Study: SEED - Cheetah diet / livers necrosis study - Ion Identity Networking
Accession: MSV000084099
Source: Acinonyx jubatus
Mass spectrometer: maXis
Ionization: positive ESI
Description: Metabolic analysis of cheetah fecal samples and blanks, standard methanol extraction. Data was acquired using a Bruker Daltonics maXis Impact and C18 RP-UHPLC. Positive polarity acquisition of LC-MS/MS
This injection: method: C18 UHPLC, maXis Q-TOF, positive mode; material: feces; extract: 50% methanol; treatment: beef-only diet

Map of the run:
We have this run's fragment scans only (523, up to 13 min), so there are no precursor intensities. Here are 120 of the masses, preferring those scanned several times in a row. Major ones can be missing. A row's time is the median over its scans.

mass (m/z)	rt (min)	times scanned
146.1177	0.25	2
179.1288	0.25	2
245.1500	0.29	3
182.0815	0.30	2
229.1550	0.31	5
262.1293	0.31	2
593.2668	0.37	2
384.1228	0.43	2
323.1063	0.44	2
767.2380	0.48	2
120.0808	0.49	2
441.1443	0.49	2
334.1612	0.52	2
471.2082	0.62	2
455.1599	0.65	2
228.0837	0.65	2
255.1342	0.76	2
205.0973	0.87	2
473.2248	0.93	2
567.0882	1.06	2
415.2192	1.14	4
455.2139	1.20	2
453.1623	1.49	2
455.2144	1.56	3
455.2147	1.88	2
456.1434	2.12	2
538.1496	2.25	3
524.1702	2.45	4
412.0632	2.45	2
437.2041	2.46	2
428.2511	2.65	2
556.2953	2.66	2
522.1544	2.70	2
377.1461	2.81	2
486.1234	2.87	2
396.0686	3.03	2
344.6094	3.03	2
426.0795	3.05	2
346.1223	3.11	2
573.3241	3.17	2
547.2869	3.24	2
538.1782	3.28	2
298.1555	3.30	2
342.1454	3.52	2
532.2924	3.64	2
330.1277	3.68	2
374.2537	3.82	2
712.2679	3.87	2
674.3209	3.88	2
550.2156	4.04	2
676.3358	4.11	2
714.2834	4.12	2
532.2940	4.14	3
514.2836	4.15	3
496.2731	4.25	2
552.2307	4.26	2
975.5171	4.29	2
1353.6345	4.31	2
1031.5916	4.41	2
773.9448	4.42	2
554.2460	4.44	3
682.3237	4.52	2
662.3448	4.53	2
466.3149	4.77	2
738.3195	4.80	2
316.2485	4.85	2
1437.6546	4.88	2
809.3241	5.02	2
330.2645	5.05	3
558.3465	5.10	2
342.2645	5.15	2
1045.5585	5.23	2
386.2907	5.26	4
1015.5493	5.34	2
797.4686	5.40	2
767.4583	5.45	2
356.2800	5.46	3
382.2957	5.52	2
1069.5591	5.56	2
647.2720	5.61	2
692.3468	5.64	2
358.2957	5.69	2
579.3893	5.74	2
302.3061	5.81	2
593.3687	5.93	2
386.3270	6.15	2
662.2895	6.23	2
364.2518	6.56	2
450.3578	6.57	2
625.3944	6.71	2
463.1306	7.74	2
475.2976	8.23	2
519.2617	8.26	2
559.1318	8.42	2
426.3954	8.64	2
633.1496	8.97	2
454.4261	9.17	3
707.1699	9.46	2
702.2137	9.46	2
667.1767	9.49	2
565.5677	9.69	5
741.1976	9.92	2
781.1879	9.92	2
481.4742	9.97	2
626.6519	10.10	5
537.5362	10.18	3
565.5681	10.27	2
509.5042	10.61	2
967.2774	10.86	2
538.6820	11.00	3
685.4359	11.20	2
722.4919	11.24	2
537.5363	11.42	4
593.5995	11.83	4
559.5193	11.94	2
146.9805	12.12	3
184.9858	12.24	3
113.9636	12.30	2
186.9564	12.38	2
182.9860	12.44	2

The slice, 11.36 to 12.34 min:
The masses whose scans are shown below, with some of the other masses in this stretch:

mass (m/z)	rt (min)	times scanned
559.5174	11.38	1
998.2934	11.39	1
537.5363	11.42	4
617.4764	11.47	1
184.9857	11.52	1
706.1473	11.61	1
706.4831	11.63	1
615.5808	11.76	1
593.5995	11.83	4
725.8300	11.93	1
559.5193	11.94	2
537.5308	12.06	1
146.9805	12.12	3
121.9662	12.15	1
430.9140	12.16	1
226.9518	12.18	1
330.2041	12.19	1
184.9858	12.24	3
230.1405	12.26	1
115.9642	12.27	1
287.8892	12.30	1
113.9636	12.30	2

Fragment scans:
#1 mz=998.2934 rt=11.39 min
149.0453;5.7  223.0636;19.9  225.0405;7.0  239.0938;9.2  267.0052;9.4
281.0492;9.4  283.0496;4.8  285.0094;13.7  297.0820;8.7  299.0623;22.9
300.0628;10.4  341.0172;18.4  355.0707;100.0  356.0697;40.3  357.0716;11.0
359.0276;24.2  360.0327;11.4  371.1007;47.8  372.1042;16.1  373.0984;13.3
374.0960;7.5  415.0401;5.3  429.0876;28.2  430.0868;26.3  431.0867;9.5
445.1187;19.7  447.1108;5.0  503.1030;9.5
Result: Reads as siloxane background ion.

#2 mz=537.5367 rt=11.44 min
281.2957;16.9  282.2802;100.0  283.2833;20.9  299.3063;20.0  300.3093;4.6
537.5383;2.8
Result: Assigned product ions: 299.3063 C18H39N2O+, 282.2802 C18H36NO+. Tentatively N-[2-(hexadecanoylamino)ethyl]hexadecanamide, CCCCCCCCCCCCCCCC(=O)NCCNC(=O)CCCCCCCCCCCCCCC or a related isomer (C34H68N2O2, [M+H]+). Class: Fatty Acyls.

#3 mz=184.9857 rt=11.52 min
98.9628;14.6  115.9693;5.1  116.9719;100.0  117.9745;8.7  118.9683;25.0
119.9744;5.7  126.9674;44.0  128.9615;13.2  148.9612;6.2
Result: Reads as inorganic or metal-containing ion.

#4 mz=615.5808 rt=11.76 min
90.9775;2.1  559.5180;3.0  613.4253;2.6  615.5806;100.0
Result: Composition C38H76N2NaO2+; not identified further. Another ion of the same compound would help confirm this.

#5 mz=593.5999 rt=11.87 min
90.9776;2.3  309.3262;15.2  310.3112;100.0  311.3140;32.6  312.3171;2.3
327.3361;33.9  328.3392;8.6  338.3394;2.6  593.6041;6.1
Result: Fragment formulas: 327.3361 C20H43N2O+, 310.3112 C20H40NO+. Likely CCCCCCCCCCCCCCCCCC(=O)NCCNC(=O)CCCCCCCCCCCCCCCCC or a close isomer (C38H76N2O2, [M+H]+).

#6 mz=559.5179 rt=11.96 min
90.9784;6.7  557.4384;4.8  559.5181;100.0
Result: Reads as inorganic or metal-containing ion. A better scan would help confirm this.

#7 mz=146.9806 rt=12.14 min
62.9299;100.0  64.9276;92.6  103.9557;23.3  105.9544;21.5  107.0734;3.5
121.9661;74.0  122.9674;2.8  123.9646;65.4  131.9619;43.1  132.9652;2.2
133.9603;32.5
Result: Reads as inorganic or metal-containing ion.

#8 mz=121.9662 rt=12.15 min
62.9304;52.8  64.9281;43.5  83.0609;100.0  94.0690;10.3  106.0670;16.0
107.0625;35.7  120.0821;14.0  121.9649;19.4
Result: Reads as inorganic or metal-containing ion.

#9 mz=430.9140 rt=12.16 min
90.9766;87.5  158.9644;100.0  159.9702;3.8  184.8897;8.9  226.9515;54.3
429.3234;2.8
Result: Reads as salt cluster ion.

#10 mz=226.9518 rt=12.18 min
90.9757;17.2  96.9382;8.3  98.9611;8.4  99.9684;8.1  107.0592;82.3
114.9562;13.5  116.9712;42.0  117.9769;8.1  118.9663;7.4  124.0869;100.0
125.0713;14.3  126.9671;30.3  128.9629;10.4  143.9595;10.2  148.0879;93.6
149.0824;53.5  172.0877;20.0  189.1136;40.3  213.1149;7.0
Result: Reads as salt cluster ion. A better scan would help confirm this.

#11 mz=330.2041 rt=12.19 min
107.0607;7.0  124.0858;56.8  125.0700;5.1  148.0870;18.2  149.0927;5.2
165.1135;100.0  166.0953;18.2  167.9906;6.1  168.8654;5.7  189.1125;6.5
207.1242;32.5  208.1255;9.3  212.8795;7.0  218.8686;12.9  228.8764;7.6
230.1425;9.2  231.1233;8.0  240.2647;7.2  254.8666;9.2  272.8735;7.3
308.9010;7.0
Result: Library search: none. No confident formula. Fragments with one fitting formula: 165.1135 C8H13N4+, 107.0607 C6H7N2+.

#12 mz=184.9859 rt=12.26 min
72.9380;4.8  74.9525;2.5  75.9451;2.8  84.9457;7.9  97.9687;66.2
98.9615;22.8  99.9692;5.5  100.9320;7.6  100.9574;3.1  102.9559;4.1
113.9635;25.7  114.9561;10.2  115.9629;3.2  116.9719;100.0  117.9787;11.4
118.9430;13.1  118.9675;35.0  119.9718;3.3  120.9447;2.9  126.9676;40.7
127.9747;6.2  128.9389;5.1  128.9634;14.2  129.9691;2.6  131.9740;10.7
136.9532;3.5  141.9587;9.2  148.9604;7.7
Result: Reads as inorganic or metal-containing ion.

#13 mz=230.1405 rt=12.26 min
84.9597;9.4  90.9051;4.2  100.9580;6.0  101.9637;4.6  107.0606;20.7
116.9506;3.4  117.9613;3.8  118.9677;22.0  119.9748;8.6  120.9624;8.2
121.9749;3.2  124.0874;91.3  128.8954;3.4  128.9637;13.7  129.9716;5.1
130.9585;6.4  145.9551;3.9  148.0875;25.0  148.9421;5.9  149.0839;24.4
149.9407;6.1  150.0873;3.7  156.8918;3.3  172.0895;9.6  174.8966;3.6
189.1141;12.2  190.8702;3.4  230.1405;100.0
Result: Best ion formula, uncertain: C12H16N5+. A better scan would help confirm this.

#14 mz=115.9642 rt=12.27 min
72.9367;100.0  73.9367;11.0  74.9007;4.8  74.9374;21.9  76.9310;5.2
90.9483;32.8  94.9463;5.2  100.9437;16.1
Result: Reads as inorganic or metal-containing ion.

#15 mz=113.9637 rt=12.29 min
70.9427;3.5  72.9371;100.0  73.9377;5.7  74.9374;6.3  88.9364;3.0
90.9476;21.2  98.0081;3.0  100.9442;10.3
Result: Reads as inorganic or metal-containing ion.

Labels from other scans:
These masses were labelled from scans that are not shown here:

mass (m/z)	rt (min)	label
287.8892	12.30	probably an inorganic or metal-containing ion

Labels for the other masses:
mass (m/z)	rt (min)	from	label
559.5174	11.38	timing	probably [M+Na]+ of the molecule that gives 537.5363 (tentatively N-[2-(hexadecanoylamino)ethyl]hexadecanamide or an isomer), usually a lab contaminant
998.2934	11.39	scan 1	probably a siloxane background ion
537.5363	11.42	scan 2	tentatively N-[2-(hexadecanoylamino)ethyl]hexadecanamide or an isomer, C34H68N2O2 [M+H]+, usually a lab contaminant
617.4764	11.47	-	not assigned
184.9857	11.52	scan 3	probably an inorganic or metal-containing ion
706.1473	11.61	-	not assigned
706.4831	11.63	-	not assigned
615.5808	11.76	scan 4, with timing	probably [M+Na]+ of the molecule that gives 593.5995 (C38H76N2O2), usually a lab contaminant
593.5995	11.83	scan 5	likely CCCCCCCCCCCCCCCCCC(=O)NCCNC(=O)CCCCCCCCCCCCCCCCC or an isomer, C38H76N2O2 [M+H]+, usually a lab contaminant
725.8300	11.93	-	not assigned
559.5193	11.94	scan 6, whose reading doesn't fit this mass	not assigned
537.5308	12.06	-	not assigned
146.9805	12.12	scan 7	probably an inorganic or metal-containing ion
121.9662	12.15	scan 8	probably an inorganic or metal-containing ion
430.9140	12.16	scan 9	probably a salt cluster ion
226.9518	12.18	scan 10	probably a salt cluster ion
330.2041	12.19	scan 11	not assigned
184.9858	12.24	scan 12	probably an inorganic or metal-containing ion
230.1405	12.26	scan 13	tentatively C12H16N5+
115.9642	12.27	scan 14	probably an inorganic or metal-containing ion
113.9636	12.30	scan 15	probably an inorganic or metal-containing ion

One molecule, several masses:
- At 11.42 min, 2 masses probably come from one molecule, tentatively N-[2-(hexadecanoylamino)ethyl]hexadecanamide or an isomer (C34H68N2O2), usually a lab contaminant: 537.5363 [M+H]+ and 559.5174 [M+Na]+.
- At 11.83 min, 2 masses probably come from one molecule, likely CCCCCCCCCCCCCCCCCC(=O)NCCNC(=O)CCCCCCCCCCCCCCCCC or an isomer (C38H76N2O2), usually a lab contaminant: 593.5995 [M+H]+ and 615.5808 [M+Na]+.